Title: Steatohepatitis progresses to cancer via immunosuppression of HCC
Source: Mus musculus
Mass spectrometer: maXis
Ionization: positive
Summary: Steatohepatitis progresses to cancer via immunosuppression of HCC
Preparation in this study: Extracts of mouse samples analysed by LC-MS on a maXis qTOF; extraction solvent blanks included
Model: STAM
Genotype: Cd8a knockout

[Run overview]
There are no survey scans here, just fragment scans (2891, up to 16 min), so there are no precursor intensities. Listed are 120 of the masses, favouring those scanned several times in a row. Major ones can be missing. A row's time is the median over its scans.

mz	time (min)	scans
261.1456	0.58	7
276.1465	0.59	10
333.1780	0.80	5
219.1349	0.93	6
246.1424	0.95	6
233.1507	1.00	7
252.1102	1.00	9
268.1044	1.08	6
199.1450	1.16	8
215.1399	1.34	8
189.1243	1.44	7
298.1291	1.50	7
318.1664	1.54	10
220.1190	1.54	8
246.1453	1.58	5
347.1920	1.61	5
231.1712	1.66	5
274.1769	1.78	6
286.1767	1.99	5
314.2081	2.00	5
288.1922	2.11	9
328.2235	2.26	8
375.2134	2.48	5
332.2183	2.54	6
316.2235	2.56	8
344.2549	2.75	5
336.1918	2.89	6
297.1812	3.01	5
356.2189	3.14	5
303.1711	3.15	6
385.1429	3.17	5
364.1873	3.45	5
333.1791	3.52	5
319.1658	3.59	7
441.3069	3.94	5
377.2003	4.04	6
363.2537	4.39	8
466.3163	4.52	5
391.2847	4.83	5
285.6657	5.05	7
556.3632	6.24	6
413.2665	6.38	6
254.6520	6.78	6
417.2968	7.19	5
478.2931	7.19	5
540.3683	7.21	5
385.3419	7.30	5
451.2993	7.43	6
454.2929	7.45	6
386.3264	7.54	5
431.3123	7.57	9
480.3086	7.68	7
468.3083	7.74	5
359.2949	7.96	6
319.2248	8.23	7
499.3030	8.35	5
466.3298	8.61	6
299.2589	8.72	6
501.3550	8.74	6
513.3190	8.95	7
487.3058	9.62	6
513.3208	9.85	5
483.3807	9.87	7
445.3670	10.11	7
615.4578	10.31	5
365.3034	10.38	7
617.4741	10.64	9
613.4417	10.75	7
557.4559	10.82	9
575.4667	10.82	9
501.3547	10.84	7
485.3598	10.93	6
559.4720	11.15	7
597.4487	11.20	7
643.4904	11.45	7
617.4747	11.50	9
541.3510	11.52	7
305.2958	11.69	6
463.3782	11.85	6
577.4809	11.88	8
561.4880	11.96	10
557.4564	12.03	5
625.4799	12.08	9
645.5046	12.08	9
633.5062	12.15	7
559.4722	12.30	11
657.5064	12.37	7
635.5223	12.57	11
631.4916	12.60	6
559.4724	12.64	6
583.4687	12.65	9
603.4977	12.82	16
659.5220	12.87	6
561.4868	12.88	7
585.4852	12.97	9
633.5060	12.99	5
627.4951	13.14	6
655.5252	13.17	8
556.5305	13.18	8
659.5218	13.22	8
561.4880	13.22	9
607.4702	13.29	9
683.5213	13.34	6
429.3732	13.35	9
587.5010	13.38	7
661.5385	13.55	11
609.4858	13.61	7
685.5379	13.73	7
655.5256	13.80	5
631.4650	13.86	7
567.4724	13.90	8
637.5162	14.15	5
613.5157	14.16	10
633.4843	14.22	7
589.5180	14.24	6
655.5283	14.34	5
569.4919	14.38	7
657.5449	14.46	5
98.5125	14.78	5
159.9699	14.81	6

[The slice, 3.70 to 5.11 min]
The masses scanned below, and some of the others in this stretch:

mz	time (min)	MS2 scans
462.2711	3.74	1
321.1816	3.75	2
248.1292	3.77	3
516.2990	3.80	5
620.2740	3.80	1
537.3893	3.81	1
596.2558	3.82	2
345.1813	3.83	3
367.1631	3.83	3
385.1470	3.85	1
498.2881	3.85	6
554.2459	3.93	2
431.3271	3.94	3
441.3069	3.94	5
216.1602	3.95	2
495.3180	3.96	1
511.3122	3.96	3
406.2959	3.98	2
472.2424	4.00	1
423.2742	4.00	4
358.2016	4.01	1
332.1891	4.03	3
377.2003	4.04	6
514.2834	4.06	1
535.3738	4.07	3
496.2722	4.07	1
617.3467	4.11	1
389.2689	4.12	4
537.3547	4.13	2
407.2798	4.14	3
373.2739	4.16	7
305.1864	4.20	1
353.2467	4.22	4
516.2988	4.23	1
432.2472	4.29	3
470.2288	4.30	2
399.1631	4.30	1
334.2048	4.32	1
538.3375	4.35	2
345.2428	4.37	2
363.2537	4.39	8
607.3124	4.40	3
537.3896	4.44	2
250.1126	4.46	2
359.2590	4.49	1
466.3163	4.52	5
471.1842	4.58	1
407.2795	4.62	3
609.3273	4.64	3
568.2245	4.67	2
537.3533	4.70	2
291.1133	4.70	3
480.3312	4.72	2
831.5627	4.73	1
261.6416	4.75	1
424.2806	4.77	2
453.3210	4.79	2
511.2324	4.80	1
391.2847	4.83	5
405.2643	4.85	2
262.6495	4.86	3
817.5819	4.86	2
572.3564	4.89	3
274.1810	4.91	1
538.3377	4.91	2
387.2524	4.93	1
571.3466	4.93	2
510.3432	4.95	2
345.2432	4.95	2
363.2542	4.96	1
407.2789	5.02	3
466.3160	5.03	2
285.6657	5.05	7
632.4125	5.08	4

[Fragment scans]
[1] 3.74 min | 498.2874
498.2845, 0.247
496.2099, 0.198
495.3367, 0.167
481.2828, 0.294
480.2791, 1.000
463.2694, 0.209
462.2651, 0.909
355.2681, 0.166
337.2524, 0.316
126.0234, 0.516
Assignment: Tentatively Taurocholic acid, CC(CCC(=O)NCCS(=O)(=O)O)C1CCC2C3C(O)CC4CC(O)CCC4(C)C3CC(O)C12C or a related isomer (C26H45NO7S, [M+H-H2O]+). Class: Steroids and steroid derivatives.
Peak assignments:
498.2845 C26H44NO6S+ (precursor)
480.2791 C26H42NO5S+ (H2O lost)
462.2651 C26H40NO4S+ (2 H2O lost)
355.2681 C21H39O2S+ (C5H5NO4 lost)
337.2524 C24H33O+
126.0234 C2H8NO3S+

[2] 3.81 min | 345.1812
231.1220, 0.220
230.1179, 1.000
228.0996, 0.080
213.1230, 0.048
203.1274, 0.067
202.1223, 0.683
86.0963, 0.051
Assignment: Ion C19H25N2O4+, likely [M+H]+ of C19H24N2O4; structure open.
Peak assignments:
230.1179 C14H16NO2+ (C5H9NO2 lost)
213.1230 C10H17N2O3+ (C9H8O lost)
202.1223 C13H16NO+ (C6H9NO3 lost)
86.0963 C5H12N+
Structure candidates for C19H24N2O4 [M+H]+, most likely first:
CC(C)C(NC(=O)C=Cc1ccccc1)C(=O)N1CCCC1C(=O)O, p=0.16
O=C(O)C1CCCN1C(=O)C1CCCN1C(=O)CCc1ccccc1 (in silico), p=0.07
not listed, p=0.77

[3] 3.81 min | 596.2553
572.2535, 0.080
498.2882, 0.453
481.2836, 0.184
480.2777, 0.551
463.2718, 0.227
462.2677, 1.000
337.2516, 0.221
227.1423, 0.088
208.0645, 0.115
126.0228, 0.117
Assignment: Tentatively 3-Sulfocholyltaurine, CC(CCC(=O)NCCS(=O)(=O)O)C1CCC2C3C(O)CC4CC(OS(=O)(=O)O)CCC4(C)C3CC(O)C12C or a related isomer (C26H45NO10S2, [M+H]+). Class: Steroids and steroid derivatives.
Peak assignments:
498.2882 C26H44NO6S+ (H2O4S lost)
337.2516 C24H33O+
227.1423 C16H19O+
208.0645 C7H14NO4S+
126.0228 C2H8NO3S+
Structure candidates for C26H45NO10S2 [M+H]+, most likely first:
3-Sulfocholyltaurine, CC(CCC(=O)NCCS(=O)(=O)O)C1CCC2C3C(O)CC4CC(OS(=O)(=O)O)CCC4(C)C3CC(O)C12C, p=0.32
CC(CCC(=O)NCCS(=O)(=O)O)C1CCC2C3C(OS(=O)(=O)O)CC4CC(O)CCC4(C)C3CC(O)C12C, p=0.07
CC(CCC(=O)NCCS(=O)(=O)O)C1CCC2C3C(OS(=O)(=O)O)C(O)C4CC(O)CCC4(C)C3CCC12C, p=0.03
not listed, p=0.58

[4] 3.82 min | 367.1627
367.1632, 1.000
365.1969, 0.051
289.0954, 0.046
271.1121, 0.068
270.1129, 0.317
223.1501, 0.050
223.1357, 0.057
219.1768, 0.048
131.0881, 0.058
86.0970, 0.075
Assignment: Comes out with scan 2, and together they fit one molecule, C19H24N2O4, as [M+H]+ there and [M+Na]+ here. So this ion is probably C19H24N2NaO4+.
Peak assignments:
367.1632 C19H24N2NaO4+ (precursor)
223.1501 C17H19+ (C2H5N2NaO4 lost)
219.1768 C15H23O+ (C4HN2NaO3 lost)
86.0970 C5H12N+

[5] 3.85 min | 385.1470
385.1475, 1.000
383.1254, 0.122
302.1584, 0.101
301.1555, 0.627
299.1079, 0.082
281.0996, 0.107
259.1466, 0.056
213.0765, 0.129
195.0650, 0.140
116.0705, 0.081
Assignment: Tentative composition C16H26NaO9+. This scan alone may not settle the call.

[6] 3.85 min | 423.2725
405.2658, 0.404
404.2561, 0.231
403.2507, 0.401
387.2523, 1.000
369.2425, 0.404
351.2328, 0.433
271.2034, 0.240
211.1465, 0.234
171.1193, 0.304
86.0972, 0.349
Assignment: Losses from the precursor: 2 H2O to 387.2523, 3 H2O to 369.2425. Low-mass fragments fit 86.0972 C5H12N+. Often a marker: 86.0972 (leucine or isoleucine immonium); isomers are possible.

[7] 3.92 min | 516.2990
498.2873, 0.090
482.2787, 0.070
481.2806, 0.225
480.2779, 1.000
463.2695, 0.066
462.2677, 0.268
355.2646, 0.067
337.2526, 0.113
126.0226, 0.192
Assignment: Appears at about the same time as scan 1, and the two masses fit one molecule, C26H45NO7S, as [M+H-H2O]+ there and [M+H]+ here. Without that clue: C26H45NO7S, seen as [M+H]+. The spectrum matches taurohyocholic acid, CC(CCC(=O)NCCS(=O)(=O)O)C1CCC2C3C(O)C(O)C4CC(O)CCC4(C)C3CCC12C (MSI level 2).
Peak assignments:
498.2873 C26H44NO6S+ (H2O lost)
480.2779 C26H42NO5S+ (2 H2O lost)
462.2677 C26H40NO4S+ (3 H2O lost)
337.2526 C24H33O+
126.0226 C2H8NO3S+

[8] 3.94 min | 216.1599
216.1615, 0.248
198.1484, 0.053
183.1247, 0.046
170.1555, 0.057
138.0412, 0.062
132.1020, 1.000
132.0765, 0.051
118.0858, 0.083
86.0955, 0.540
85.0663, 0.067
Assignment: Ion C11H22NO3+, likely [M+H]+ of C11H21NO3; structure open. Class: Carboxylic acids and derivatives.
Peak assignments:
216.1615 C11H22NO3+ (precursor)
198.1484 C11H20NO2+ (H2O lost)
170.1555 C10H20NO+ (CH2O2 lost)
132.1020 C6H14NO2+ (C5H8O lost)
118.0858 C5H12NO2+ (C6H10O lost)
86.0955 C5H12N+ (C6H10O3 lost)
85.0663 C5H9O+ (C6H13NO2 lost)

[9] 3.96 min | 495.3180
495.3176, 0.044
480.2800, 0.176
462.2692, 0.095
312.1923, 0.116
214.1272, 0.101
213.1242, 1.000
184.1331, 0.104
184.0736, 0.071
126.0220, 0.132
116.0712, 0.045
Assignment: Tentative composition C25H43N4O6+.
Peak assignments:
495.3176 C25H43N4O6+ (precursor)
312.1923 C15H26N3O4+ (C10H17NO2 lost)
213.1242 C10H17N2O3+
184.1331 C10H18NO2+
116.0712 C5H10NO2+

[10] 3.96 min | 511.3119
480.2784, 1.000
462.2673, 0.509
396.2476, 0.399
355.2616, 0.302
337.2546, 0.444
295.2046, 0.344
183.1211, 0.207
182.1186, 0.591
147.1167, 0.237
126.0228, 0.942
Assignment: Ion C25H43N4O7+, likely [M+H]+ of C25H42N4O7; structure open. This scan alone may not settle the call.
Peak assignments:
396.2476 C20H34N3O5+ (C5H9NO2 lost)
295.2046 C16H27N2O3+
182.1186 C10H16NO2+
147.1167 C11H15+

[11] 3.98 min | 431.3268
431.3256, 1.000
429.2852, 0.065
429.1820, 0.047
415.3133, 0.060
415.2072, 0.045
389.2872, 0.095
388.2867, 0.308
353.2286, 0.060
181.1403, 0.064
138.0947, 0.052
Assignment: Unassigned.

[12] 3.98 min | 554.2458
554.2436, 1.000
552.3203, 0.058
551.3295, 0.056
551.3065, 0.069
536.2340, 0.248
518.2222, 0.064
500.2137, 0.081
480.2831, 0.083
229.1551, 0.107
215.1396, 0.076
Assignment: Losses from the precursor: H2O to 536.2340, 2 H2O to 518.2222, 3 H2O to 500.2137.

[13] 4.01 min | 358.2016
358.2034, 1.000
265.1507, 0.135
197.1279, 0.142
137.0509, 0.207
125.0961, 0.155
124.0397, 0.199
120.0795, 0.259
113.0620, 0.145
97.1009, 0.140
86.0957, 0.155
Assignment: Tentative composition C21H28NO4+. This scan alone may not settle the call.

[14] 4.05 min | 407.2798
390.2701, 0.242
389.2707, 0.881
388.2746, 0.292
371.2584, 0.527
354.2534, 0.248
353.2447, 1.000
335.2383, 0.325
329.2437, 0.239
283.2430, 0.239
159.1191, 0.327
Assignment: Ion C24H39O5+, likely [M+H]+ of C24H38O5; structure open.
Peak assignments:
389.2707 C24H37O4+ (H2O lost)
371.2584 C24H35O3+ (2 H2O lost)
353.2447 C24H33O2+ (3 H2O lost)
335.2383 C24H31O+
283.2430 C21H31+ (C3H8O5 lost)

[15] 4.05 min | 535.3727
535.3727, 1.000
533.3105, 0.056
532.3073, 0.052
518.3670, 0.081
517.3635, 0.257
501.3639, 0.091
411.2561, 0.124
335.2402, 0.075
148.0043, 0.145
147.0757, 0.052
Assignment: Losses from the precursor: H2O to 517.3635. Low-mass fragments fit 147.0757 C5H11N2O3+.

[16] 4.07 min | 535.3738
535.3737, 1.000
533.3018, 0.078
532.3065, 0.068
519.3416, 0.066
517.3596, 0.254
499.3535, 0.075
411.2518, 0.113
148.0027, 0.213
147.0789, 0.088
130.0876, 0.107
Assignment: Losses from the precursor: H2O to 517.3596, 2 H2O to 499.3535.

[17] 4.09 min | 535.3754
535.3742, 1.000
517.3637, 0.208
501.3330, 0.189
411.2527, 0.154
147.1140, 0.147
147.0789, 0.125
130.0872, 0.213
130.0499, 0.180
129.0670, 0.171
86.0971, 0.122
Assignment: Tentative composition C30H51N2O6+.
Peak assignments:
535.3742 C30H51N2O6+ (precursor)
517.3637 C30H49N2O5+ (H2O lost)
501.3330 C29H45N2O5+
411.2527 C21H35N2O6+ (C9H16 lost)
147.1140 C6H15N2O2+
130.0872 C6H12NO2+
130.0499 C5H8NO3+
129.0670 C5H9N2O2+
86.0971 C5H12N+

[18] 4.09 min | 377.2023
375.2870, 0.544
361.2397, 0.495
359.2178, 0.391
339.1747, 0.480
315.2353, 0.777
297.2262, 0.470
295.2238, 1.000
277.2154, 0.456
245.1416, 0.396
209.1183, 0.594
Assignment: Unassigned.

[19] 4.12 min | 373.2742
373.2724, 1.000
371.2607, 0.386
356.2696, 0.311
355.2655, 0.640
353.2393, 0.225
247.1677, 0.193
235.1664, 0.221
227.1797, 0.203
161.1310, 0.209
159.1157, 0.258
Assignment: Formula candidates: C24H37O3+ 0.92. Assuming C24H37O3+: peaks explained: 355.2655 C24H35O2+, 247.1677 C16H23O2+, 227.1797 C17H23+, 159.1157 C12H15+. Losses from the precursor: H2O to 355.2655.

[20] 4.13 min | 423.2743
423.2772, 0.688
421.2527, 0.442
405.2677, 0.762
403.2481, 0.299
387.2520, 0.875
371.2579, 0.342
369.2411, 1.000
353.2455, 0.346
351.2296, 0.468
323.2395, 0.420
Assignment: Ion C24H39O6+, likely [M+H]+ of C24H38O6; structure open.

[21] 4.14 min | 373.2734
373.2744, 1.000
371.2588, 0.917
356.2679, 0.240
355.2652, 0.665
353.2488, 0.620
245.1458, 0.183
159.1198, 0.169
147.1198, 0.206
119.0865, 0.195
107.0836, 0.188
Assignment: Losses from the precursor: H2O to 355.2652. Low-mass fragments fit 119.0865 C9H11+.

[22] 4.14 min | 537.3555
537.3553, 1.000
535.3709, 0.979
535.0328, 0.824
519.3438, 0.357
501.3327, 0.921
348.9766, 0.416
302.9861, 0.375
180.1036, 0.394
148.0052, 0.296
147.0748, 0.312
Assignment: Tentative composition C29H49N2O7+.

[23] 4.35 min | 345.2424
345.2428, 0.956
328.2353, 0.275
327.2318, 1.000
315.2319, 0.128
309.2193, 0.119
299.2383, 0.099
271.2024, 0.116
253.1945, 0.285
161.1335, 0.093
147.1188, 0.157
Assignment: Composition C22H33O3+; not identified further.
Peak assignments:
345.2428 C22H33O3+ (precursor)
327.2318 C22H31O2+ (H2O lost)
315.2319 C21H31O2+ (CH2O lost)
309.2193 C22H29O+ (2 H2O lost)
299.2383 C21H31O+ (CH2O2 lost)
253.1945 C19H25+ (C3H8O3 lost)
161.1335 C12H17+ (C10H16O3 lost)
147.1188 C11H15+ (C11H18O3 lost)

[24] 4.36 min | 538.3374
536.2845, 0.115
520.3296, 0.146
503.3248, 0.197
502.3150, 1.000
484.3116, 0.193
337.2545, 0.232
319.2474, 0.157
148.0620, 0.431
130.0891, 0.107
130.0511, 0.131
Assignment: Composition C29H48NO8+; not identified further.
Peak assignments:
520.3296 C29H46NO7+ (H2O lost)
502.3150 C29H44NO6+ (2 H2O lost)
484.3116 C29H42NO5+ (3 H2O lost)
319.2474 C17H35O5+
148.0620 C5H10NO4+
130.0511 C5H8NO3+

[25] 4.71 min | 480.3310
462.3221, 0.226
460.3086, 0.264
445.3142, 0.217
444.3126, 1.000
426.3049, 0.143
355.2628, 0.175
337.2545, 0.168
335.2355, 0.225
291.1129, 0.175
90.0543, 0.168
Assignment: Tentative composition C27H46NO6+. Class: Steroids and steroid derivatives.
Peak assignments:
462.3221 C27H44NO5+ (H2O lost)
444.3126 C27H42NO4+ (2 H2O lost)
426.3049 C27H40NO3+ (3 H2O lost)
355.2628 C24H35O2+
337.2545 C24H33O+
335.2355 C24H31O+
90.0543 C3H8NO2+

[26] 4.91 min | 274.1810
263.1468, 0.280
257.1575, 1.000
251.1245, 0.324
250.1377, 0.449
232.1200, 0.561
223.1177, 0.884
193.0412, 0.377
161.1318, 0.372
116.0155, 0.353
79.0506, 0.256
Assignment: Unknown.

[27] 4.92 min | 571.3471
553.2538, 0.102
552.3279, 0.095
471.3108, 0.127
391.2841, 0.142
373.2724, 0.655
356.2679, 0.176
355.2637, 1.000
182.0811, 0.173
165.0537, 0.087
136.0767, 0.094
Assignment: Tentative composition C30H51O10+. This scan alone may not settle the call.

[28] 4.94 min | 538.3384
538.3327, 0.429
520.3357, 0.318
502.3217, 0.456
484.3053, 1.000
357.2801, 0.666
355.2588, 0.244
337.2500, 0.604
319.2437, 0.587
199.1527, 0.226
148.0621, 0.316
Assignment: Tentatively Glu-CA, CC(CCC(=O)NC(CCC(=O)O)C(=O)O)C1CCC2C3C(O)CC4CC(O)CCC4(C)C3CC(O)C12C or a related isomer (C29H47NO8, [M+H]+). Class: Steroids and steroid derivatives.
Peak assignments:
538.3327 C29H48NO8+ (precursor)
502.3217 C29H44NO6+ (2 H2O lost)
484.3053 C29H42NO5+ (3 H2O lost)
357.2801 C24H37O2+ (C5H11NO6 lost)
148.0621 C5H10NO4+
Structure candidates for C29H47NO8 [M+H]+, most likely first:
Glu-CA, CC(CCC(=O)NC(CCC(=O)O)C(=O)O)C1CCC2C3C(O)CC4CC(O)CCC4(C)C3CC(O)C12C, p=0.09
CC(CCC(=O)O)C1CCC2C3C(O)CC4CC(OC(=O)CCC(N)C(=O)O)CCC4(C)C3CC(O)C12C, p=0.03
not listed, p=0.88

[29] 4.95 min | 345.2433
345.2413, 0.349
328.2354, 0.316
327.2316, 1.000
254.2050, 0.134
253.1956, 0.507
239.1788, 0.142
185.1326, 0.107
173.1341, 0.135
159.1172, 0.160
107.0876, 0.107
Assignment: Ion C22H33O3+, likely [M+H-2H2O]+ of C22H36O5; structure open. Class: Steroids and steroid derivatives.
Peak assignments:
345.2413 C22H33O3+ (precursor)
327.2316 C22H31O2+ (H2O lost)
253.1956 C19H25+ (C3H8O3 lost)
239.1788 C18H23+ (C4H10O3 lost)
185.1326 C14H17+ (C8H16O3 lost)
173.1341 C13H17+ (C9H16O3 lost)
159.1172 C12H15+ (C10H18O3 lost)
Structure candidates for C22H36O5 [M+H-2H2O]+, most likely first:
Bisnorcholic acid, CC(C(=O)O)C1CCC2C3C(O)CC4CC(O)CCC4(C)C3CC(O)C12C, p=0.08
Dinoravicholic acid, CC(C(=O)O)C1C(O)CC2C3C(O)CC4CC(O)CCC4(C)C3CCC21C, p=0.07
not listed, p=0.85

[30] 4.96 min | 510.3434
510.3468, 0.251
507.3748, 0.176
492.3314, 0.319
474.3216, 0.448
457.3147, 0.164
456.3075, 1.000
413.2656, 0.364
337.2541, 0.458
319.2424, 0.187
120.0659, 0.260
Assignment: Likely Thr-CA, CC(O)C(NC(=O)CCC(C)C1CCC2C3C(O)CC4CC(O)CCC4(C)C3CC(O)C12C)C(=O)O or a close isomer (C28H47NO7, [M+H]+). Class: Steroids and steroid derivatives.
Peak assignments:
510.3468 C28H48NO7+ (precursor)
492.3314 C28H46NO6+ (H2O lost)
474.3216 C28H44NO5+ (2 H2O lost)
457.3147 C25H45O7+ (C3H3N lost)
413.2656 C26H37O4+
120.0659 C4H10NO3+

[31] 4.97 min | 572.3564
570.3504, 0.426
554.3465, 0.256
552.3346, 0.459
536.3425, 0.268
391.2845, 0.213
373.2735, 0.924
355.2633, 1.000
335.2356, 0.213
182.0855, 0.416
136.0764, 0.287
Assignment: Likely CC(CCC(=O)O)C1CCC2C3C(O)CC4CC(NC(Cc5ccc(O)cc5)C(=O)O)CCC4(C)C3CC(O)C12C or a close isomer (C33H49NO7, [M+H]+). Class: Steroids and steroid derivatives. This scan alone may not settle the call.
Peak assignments:
554.3465 C33H48NO6+ (H2O lost)
536.3425 C33H46NO5+ (2 H2O lost)
391.2845 C24H39O4+ (C9H11NO3 lost)
373.2735 C24H37O3+ (C9H13NO4 lost)
355.2633 C24H35O2+
335.2356 C24H31O+
136.0764 C8H10NO+
Structure candidates for C33H49NO7 [M+H]+, most likely first:
CC(CCC(=O)O)C1CCC2C3C(O)CC4CC(NC(Cc5ccc(O)cc5)C(=O)O)CCC4(C)C3CC(O)C12C, p=0.42
CC(CCC(=O)O)C1CCC2C3C(O)CC4CC(NC(Cc5ccc(O)c(O)c5)C(=O)O)CCC4(C)C3CCC12C, p=0.05
not listed, p=0.53

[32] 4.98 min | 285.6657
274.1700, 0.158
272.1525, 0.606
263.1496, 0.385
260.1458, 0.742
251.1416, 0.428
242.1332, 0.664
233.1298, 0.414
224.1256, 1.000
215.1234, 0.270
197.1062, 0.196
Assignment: Unassigned.

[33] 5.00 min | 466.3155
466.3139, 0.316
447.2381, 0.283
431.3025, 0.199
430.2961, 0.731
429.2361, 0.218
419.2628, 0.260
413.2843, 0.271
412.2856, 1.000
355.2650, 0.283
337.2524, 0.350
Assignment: Composition C26H44NO6+; not identified further. Class: Steroids and steroid derivatives.
Peak assignments:
466.3139 C26H44NO6+ (precursor)
430.2961 C26H40NO4+ (2 H2O lost)
412.2856 C26H38NO3+ (3 H2O lost)
355.2650 C24H35O2+
337.2524 C24H33O+

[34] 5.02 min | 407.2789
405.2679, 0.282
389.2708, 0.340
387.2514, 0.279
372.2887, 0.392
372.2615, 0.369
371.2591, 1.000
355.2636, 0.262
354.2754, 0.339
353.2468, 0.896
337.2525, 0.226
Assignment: Ion C24H39O5+, likely [M+H]+ of C24H38O5; structure open. Class: Steroids and steroid derivatives.
Peak assignments:
389.2708 C24H37O4+ (H2O lost)
371.2591 C24H35O3+ (2 H2O lost)
353.2468 C24H33O2+ (3 H2O lost)
Structure candidates for C24H38O5 [M+H]+, most likely first:
3-Dehydrocholic acid, CC(CCC(=O)O)C1CCC2C3C(O)CC4CC(=O)CCC4(C)C3CC(O)C12C, p=0.23
not listed, p=0.77

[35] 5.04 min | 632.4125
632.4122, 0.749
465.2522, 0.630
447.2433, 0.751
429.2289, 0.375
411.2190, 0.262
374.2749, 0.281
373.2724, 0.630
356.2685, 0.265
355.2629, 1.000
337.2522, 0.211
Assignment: Tentative composition C36H58NO8+. This scan alone may not settle the call.
Peak assignments:
632.4122 C36H58NO8+ (precursor)
465.2522 C25H37O8+ (C11H21N lost)
447.2433 C25H35O7+ (C11H23NO lost)
429.2289 C25H33O6+
373.2724 C24H37O3+
355.2629 C24H35O2+
337.2522 C24H33O+

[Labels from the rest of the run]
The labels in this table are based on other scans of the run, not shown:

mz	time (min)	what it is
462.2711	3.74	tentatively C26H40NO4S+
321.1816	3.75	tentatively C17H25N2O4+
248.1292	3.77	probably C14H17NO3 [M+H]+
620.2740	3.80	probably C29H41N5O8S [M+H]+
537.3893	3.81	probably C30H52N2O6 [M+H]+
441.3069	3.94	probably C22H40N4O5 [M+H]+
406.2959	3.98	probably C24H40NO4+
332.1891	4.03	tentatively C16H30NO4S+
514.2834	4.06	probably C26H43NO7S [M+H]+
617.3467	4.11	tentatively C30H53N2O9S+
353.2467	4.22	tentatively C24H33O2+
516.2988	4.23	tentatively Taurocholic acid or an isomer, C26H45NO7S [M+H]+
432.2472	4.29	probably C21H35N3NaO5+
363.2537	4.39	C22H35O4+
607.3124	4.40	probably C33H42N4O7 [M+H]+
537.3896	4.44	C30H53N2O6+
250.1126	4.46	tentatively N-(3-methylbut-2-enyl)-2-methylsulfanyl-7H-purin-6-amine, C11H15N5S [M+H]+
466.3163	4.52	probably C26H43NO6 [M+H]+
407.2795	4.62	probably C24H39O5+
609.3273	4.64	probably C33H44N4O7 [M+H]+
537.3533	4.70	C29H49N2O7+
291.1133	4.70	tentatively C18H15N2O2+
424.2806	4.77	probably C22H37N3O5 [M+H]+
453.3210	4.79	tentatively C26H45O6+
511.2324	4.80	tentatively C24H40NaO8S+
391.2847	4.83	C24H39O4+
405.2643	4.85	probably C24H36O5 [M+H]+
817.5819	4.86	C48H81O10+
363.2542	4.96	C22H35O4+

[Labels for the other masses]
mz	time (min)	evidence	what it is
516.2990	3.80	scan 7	putatively taurohyocholic acid, C26H45NO7S [M+H]+
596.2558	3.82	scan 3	tentatively 3-Sulfocholyltaurine or an isomer, C26H45NO10S2 [M+H]+
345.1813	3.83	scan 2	probably C19H24N2O4 [M+H]+
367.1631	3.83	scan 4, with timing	probably [M+Na]+ of the molecule that gives 345.1813 (C19H24N2O4)
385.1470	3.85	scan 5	tentatively C16H26NaO9+
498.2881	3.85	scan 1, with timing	tentatively Taurocholic acid or an isomer, C26H45NO7S [M+H-H2O]+, though it may just be [M+H-H2O]+ of the molecule that gives 516.2990 (putatively taurohyocholic acid)
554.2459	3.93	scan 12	unknown
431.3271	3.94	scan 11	unknown
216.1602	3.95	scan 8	probably C11H21NO3 [M+H]+
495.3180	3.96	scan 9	tentatively C25H43N4O6+
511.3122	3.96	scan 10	probably C25H42N4O7 [M+H]+
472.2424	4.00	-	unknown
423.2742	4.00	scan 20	probably C24H38O6 [M+H]+
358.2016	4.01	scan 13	tentatively C21H28NO4+
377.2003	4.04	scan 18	unknown
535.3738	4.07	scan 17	tentatively C30H51N2O6+
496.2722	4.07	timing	probably [M+H-H2O]+ of the molecule that gives 514.2834 (C26H43NO7S)
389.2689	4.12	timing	probably [M+H-H2O]+ of the molecule that gives 407.2798 (C24H38O5)
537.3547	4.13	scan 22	tentatively C29H49N2O7+
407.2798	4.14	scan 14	probably C24H38O5 [M+H]+
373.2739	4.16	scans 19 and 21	unknown
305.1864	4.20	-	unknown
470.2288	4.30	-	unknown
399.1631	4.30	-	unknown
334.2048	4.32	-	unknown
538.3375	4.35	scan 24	C29H48NO8+
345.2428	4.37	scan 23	C22H33O3+
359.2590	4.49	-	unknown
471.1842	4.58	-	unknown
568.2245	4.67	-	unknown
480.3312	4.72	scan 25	tentatively C27H46NO6+
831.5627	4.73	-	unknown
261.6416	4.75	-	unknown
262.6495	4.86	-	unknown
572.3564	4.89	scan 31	likely CC(CCC(=O)O)C1CCC2C3C(O)CC4CC(NC(Cc5ccc(O)cc5)C(=O)O)CCC4(C)C3CC(O)C12C or an isomer, C33H49NO7 [M+H]+
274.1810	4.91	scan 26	unknown
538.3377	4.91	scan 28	tentatively Glu-CA or an isomer, C29H47NO8 [M+H]+
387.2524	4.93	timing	probably [M+H-H2O]+ of the molecule that gives 405.2643 (C24H36O5)
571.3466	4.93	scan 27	tentatively C30H51O10+
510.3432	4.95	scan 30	likely Thr-CA or an isomer, C28H47NO7 [M+H]+
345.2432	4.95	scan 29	probably C22H36O5 [M+H-2H2O]+
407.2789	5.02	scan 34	probably C24H38O5 [M+H]+
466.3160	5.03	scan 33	C26H44NO6+
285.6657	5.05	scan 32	unknown
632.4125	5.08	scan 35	tentatively C36H58NO8+

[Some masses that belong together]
- At 3.83 min, 2 masses probably come from one molecule, C19H24N2O4: 345.1813 [M+H]+ and 367.1631 [M+Na]+.
- At 4.06 min, 2 masses probably come from one molecule, C26H43NO7S: 514.2834 [M+H]+ and 496.2722 [M+H-H2O]+.
- At 4.14 min, 2 masses probably come from one molecule, C24H38O5: 407.2798 [M+H]+ and 389.2689 [M+H-H2O]+.
- At 4.85 min, 2 masses probably come from one molecule, C24H36O5: 405.2643 [M+H]+ and 387.2524 [M+H-H2O]+.